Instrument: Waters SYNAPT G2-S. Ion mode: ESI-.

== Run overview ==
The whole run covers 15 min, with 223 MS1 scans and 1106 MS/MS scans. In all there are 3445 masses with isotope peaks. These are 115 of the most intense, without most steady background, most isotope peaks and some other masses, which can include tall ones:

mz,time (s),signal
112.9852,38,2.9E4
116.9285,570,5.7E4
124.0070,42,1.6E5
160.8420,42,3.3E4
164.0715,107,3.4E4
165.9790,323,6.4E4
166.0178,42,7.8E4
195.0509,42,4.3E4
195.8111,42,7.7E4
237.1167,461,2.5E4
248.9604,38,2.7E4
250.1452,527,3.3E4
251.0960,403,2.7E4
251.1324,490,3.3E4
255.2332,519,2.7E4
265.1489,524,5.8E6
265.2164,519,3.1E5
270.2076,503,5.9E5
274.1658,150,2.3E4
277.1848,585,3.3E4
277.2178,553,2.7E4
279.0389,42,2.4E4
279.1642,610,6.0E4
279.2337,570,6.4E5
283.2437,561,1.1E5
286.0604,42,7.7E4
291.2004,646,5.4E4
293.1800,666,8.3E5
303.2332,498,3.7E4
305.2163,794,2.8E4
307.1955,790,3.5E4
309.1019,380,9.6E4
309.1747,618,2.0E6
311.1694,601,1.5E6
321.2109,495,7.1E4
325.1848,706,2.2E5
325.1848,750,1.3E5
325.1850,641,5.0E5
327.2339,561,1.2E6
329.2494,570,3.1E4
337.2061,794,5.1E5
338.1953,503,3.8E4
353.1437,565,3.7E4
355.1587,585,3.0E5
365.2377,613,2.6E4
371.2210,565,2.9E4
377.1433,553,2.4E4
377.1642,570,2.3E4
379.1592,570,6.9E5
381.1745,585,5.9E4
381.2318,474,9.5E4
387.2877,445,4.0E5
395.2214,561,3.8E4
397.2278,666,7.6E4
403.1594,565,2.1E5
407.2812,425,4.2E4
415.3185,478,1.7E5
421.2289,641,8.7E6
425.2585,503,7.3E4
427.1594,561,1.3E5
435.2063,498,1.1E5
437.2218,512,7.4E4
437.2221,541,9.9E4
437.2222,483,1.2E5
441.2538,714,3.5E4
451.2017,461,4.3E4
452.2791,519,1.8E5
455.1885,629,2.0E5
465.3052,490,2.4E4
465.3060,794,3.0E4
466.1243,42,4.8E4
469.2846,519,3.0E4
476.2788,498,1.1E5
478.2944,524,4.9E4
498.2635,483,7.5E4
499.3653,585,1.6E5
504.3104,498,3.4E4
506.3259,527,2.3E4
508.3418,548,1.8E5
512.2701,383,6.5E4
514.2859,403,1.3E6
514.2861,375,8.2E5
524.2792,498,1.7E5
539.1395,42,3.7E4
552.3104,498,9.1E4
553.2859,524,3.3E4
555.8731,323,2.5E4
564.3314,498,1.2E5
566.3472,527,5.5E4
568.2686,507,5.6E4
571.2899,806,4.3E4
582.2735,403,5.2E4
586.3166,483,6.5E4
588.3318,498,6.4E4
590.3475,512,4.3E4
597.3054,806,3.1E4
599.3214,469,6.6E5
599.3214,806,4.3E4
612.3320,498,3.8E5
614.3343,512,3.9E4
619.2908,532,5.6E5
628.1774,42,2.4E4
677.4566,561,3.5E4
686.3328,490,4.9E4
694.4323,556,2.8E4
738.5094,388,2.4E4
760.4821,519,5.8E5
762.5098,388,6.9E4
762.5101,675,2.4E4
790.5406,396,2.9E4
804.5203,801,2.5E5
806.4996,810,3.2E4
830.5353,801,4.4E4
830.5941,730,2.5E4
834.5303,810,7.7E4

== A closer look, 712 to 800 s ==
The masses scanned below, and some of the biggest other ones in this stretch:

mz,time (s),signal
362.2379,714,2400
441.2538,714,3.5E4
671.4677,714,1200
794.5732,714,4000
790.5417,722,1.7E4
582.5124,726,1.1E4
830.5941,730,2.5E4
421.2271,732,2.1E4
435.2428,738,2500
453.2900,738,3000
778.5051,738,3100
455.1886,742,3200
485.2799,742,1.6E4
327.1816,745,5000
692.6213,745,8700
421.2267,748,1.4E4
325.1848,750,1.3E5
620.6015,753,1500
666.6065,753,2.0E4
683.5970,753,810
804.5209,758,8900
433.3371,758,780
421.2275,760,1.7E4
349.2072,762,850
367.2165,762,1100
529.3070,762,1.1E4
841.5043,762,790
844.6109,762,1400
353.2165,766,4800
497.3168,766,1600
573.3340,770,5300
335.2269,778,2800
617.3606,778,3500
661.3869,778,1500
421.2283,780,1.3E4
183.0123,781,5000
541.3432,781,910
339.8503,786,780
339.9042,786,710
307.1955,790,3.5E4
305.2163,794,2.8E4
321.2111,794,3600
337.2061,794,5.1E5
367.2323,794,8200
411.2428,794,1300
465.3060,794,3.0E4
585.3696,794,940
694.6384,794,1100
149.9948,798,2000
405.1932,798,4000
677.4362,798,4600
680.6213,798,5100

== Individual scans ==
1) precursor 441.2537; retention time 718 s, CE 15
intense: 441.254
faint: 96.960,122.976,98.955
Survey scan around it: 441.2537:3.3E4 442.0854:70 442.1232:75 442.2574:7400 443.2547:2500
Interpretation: Ion formula probably C20H41O8S-. Confidence 0.51.
Assigned peaks: 96.960 HO4S- | 122.976 C2H3O4S- | 441.254 C20H41O8S- precursor
Ranked candidates for C20H42O8S [M-H]-: CCCCCCCCCCCCOCCOCCOCCOCCOS(=O)(=O)O 0.16 | 1,1-bis(2-ethoxyethoxy)dodecyl hydrogen sulfate, CCCCCCCCCCCC(OCCOCC)(OCCOCC)OS(=O)(=O)O 0.06 | CCCCCCCCCCOCCOCCOCCOCC(CC)OS(=O)(=O)O 0.04 | 1,1,2,2-tetraethoxydodecyl hydrogen sulfate, CCCCCCCCCCC(OCC)(OCC)C(OCC)(OCC)OS(=O)(=O)O 0.03 | other 0.71

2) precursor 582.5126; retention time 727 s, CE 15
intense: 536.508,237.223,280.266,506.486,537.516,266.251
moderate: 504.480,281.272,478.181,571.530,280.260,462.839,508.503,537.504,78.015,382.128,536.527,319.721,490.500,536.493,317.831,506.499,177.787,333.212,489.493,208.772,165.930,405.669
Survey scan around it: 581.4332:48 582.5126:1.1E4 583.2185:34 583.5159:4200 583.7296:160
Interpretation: Ion formula C35H68NO5-; adduct and structure open.

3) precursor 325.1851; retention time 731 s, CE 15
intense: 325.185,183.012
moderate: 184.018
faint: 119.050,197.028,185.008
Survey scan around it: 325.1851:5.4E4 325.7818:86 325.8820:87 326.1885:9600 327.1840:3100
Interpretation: Tentatively 4-dodecan-6-ylbenzenesulfonic acid, CCCCCCC(CCCCC)c1ccc(S(=O)(=O)O)cc1 or a related isomer (C18H30O3S, [M-H]-). Confidence 0.52. Likely class: Benzene and substituted derivatives.
Assigned peaks: 119.050 C8H7O- | 183.012 C8H7O3S- | 197.028 C9H9O3S- | 325.185 C18H29O3S- precursor

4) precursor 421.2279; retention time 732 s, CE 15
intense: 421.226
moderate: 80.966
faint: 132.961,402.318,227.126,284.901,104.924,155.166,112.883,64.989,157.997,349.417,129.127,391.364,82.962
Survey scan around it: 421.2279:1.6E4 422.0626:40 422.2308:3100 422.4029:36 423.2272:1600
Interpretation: Tentatively Docusate, CCCCC(CC)COC(=O)CC(C(=O)OCC(CC)CCCC)S(=O)(=O)O or a related isomer (C20H38O7S, [M-H]-).

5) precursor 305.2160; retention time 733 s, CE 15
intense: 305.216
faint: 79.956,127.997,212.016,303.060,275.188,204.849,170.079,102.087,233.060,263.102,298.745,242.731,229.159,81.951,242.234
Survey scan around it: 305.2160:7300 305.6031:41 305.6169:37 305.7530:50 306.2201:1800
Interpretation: Ion formula probably C16H33O3S-.

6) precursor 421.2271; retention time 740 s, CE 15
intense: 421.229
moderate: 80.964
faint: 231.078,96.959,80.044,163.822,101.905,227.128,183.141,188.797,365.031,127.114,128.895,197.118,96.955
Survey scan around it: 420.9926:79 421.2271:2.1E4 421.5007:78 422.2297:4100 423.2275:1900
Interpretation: Ion formula C20H37O7S-; adduct and structure open.

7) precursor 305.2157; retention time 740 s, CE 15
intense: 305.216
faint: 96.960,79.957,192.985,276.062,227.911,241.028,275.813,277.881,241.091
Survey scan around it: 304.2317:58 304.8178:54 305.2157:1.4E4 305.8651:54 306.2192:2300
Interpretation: Ion formula probably C16H33O3S-.

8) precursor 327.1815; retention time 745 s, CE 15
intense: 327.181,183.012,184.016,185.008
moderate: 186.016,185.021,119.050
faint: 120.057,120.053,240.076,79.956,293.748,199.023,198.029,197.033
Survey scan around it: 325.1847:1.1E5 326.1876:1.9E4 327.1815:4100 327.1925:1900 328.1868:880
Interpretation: Ion formula probably C18H29O3S-. The selected precursor is its M+2 isotope peak.

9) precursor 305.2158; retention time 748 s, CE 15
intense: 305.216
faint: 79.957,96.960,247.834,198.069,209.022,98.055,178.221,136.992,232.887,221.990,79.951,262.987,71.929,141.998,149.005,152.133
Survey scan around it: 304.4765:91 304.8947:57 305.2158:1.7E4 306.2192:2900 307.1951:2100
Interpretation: Ion formula probably C16H33O3S-.

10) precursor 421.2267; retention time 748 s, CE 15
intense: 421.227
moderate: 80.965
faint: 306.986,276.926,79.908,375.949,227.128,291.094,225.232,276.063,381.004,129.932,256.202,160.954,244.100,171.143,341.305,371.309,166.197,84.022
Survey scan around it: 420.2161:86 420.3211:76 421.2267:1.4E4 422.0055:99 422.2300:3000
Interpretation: Tentatively Docusate, CCCCC(CC)COC(=O)CC(C(=O)OCC(CC)CCCC)S(=O)(=O)O or a related isomer (C20H38O7S, [M-H]-).

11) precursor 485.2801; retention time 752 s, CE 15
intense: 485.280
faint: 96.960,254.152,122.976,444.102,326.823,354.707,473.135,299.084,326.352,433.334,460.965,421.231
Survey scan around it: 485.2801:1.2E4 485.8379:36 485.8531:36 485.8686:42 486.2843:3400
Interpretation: Tentative formulas, best first: C22H45O9S- 0.13.

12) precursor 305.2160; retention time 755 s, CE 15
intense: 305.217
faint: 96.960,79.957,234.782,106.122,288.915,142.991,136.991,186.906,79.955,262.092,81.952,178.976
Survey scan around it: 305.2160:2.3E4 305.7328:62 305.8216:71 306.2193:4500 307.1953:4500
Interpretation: Ion formula C16H33O3S-; adduct and structure open. A better scan would help confirm this.

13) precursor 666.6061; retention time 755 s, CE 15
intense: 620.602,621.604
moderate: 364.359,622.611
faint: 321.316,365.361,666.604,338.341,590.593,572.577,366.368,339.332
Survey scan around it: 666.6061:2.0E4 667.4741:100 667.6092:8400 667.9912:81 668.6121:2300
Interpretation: Ion formula C41H80NO5-; adduct and structure open. Confidence 0.98. Likely class: Sphingolipids. A better scan would help confirm this.
Assigned peaks: 321.316 C22H41O- | 364.359 C24H46NO- | 572.577 C39H74NO- (loss of C2H6O4) | 620.602 C40H78NO3- (loss of CH2O2) | 666.604 C41H80NO5- precursor

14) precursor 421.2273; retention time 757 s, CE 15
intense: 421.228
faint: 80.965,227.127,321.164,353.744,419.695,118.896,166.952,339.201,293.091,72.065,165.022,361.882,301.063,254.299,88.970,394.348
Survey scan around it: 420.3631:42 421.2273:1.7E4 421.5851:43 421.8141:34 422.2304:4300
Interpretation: Tentatively Docusate, CCCCC(CC)COC(=O)CC(C(=O)OCC(CC)CCCC)S(=O)(=O)O or a related isomer (C20H38O7S, [M-H]-).

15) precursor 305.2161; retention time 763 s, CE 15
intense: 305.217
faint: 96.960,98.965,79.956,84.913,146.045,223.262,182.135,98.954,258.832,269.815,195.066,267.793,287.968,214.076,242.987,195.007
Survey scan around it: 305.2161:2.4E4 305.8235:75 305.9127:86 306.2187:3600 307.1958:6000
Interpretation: Ion formula C16H33O3S-; adduct and structure open. A better scan would help confirm this.

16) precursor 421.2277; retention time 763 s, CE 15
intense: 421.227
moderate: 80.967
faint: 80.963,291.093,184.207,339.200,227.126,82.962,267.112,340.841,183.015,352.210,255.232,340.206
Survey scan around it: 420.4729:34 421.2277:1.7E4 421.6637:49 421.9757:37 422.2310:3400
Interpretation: Ion formula probably C20H37O7S-. A better scan would help confirm this.

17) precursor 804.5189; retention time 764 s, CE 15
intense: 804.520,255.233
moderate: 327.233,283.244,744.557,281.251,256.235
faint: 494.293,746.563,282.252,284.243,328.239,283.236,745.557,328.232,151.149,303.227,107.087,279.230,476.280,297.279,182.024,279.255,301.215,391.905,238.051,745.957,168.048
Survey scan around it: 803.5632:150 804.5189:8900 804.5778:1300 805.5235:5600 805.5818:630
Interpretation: No confident match or formula.

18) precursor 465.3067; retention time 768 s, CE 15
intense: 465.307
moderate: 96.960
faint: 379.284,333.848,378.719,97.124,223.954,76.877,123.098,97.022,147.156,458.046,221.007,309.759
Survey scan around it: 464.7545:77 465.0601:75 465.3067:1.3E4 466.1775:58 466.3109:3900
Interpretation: Tentatively cholesterol sulfate, CC(C)CCCC(C)C1CCC2C3CC=C4CC(OS(=O)(=O)O)CCC4(C)C3CCC12C or a related isomer (C27H46O4S, [M-H]-). Confidence 0.57.
Assigned peaks: 96.960 HO4S- | 379.284 C23H39O4- (loss of C4H6S) | 465.307 C27H45O4S- precursor
Ranked candidates for C27H46O4S [M-H]-: cholesterol sulfate, CC(C)CCCC(C)C1CCC2C3CC=C4CC(OS(=O)(=O)O)CCC4(C)C3CCC12C 0.33 | other 0.67

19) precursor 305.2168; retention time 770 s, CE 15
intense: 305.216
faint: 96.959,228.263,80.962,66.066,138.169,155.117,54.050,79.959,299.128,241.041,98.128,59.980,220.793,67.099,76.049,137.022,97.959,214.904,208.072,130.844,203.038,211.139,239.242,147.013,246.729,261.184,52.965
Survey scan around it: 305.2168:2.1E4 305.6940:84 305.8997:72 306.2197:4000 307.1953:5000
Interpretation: Ion formula C16H33O3S-; adduct and structure open. A better scan would help confirm this.

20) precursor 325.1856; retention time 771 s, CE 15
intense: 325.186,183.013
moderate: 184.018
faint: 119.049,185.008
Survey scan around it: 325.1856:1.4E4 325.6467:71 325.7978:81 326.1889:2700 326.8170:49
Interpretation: Tentatively 4-dodecan-6-ylbenzenesulfonic acid, CCCCCCC(CCCCC)c1ccc(S(=O)(=O)O)cc1 or a related isomer (C18H30O3S, [M-H]-). A better scan would help confirm this. Confidence 0.51.
Assigned peaks: 183.013 C8H7O3S- | 325.186 C18H29O3S- precursor

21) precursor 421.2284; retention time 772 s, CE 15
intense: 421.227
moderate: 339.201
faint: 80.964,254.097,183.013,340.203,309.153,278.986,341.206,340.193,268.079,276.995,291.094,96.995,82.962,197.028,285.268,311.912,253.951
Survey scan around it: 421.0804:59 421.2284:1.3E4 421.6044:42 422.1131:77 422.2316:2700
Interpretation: [M-H]- of C20H38O7S; best candidate, uncertain: Docusate, CCCCC(CC)COC(=O)CC(C(=O)OCC(CC)CCCC)S(=O)(=O)O. Confidence 0.52. Likely class: Fatty Acyls. A better scan would help confirm this.
Assigned peaks: 80.964 HO3S- | 183.013 C8H7O3S- | 197.028 C9H9O3S- | 309.153 C17H25O3S- | 339.201 C19H31O3S- | 421.227 C20H37O7S- precursor
Ranked candidates for C20H38O7S [M-H]-: Docusate, CCCCC(CC)COC(=O)CC(C(=O)OCC(CC)CCCC)S(=O)(=O)O 0.52 | 1,4-dioctoxy-1,4-dioxobutane-2-sulfonic acid, CCCCCCCCOC(=O)CC(C(=O)OCCCCCCCC)S(=O)(=O)O 0.07 | 1,4-di(octan-3-yloxy)-1,4-dioxobutane-2-sulfonic acid, CCCCCC(CC)OC(=O)CC(C(=O)OC(CC)CCCCC)S(=O)(=O)O 0.03 | 1,4-di(octan-2-yloxy)-1,4-dioxobutane-2-sulfonic acid, CCCCCCC(C)OC(=O)CC(C(=O)OC(C)CCCCCC)S(=O)(=O)O 0.03 | other 0.35

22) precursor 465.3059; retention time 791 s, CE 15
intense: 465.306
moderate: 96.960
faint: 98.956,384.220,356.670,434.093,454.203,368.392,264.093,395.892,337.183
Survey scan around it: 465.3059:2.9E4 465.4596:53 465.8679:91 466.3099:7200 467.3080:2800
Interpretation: Tentatively cholesterol sulfate, CC(C)CCCC(C)C1CCC2C3CC=C4CC(OS(=O)(=O)O)CCC4(C)C3CCC12C or a related isomer (C27H46O4S, [M-H]-). Confidence 0.53.
Assigned peaks: 96.960 HO4S- | 465.306 C27H45O4S- precursor
Ranked candidates for C27H46O4S [M-H]-: cholesterol sulfate, CC(C)CCCC(C)C1CCC2C3CC=C4CC(OS(=O)(=O)O)CCC4(C)C3CCC12C 0.49 | CC(CCC(C)(C)C)C1CCC2C3CC=C4CC(OS(=O)(=O)O)CCC4(C)C3CCC12C 0.08 | CC(C)CCCC(C)C1CC2C3CC=C4CC(OS(=O)(=O)O)CCC4(C)C3CCC2(C)C1 0.06 | other 0.37

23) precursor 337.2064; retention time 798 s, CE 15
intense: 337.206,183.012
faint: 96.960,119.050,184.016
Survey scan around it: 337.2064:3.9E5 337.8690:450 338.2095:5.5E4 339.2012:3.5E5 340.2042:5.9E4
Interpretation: Tentative formulas, best first: C16H33O5S- 0.11.

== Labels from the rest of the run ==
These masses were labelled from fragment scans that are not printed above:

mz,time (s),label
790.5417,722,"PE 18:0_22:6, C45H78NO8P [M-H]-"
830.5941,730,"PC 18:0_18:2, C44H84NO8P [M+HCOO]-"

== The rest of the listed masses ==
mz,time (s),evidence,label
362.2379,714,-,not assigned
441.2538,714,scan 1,tentatively C20H41O8S-
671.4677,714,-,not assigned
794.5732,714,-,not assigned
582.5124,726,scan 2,probably C35H68NO5-
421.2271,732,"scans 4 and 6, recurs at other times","tentatively Docusate or an isomer, C20H38O7S [M-H]-, usually a lab contaminant (perhaps background, or a peak's tail)"
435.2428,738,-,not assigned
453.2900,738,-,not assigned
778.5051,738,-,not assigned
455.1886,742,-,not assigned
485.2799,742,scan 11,not assigned
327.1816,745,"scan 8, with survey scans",probably an isotope peak of 325.1848
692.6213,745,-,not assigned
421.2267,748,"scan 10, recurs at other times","tentatively Docusate or an isomer, C20H38O7S [M-H]-, usually a lab contaminant (perhaps background, or a peak's tail)"
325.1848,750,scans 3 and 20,"tentatively 4-dodecan-6-ylbenzenesulfonic acid or an isomer, C18H30O3S [M-H]-, usually a lab contaminant"
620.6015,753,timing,probably [M-H]- of the molecule that gives 666.6065 (C40H79NO3)
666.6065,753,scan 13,"probably C41H80NO5-, which with 620.6015 and 683.5970 fits [M+HCOO]- of C40H79NO3"
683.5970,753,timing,probably [M+NO3]- of the molecule that gives 666.6065 (C40H79NO3)
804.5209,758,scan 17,not assigned
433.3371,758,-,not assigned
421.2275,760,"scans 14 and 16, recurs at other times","tentatively Docusate or an isomer, C20H38O7S [M-H]-, usually a lab contaminant (perhaps background, or a peak's tail)"
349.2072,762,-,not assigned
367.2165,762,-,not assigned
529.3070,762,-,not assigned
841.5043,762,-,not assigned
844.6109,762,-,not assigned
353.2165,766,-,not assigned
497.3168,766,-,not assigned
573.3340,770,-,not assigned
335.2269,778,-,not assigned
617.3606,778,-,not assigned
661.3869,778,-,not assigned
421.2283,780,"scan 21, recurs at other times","tentatively Docusate, C20H38O7S [M-H]-, usually a lab contaminant (perhaps background, or a peak's tail)"
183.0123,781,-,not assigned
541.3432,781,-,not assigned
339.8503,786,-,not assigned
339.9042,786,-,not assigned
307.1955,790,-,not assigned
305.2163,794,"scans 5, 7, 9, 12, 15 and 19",tentatively C16H33O3S-
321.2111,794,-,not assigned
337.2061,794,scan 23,not assigned
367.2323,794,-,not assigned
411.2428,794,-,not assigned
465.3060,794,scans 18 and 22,"tentatively cholesterol sulfate or an isomer, C27H46O4S [M-H]-"
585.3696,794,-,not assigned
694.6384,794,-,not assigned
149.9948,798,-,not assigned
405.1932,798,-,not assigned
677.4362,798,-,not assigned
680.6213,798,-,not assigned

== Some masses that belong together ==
- At 753 s, 3 masses probably come from one molecule, C40H79NO3: 666.6065 [M+HCOO]-, 620.6015 [M-H]- and 683.5970 [M+NO3]-.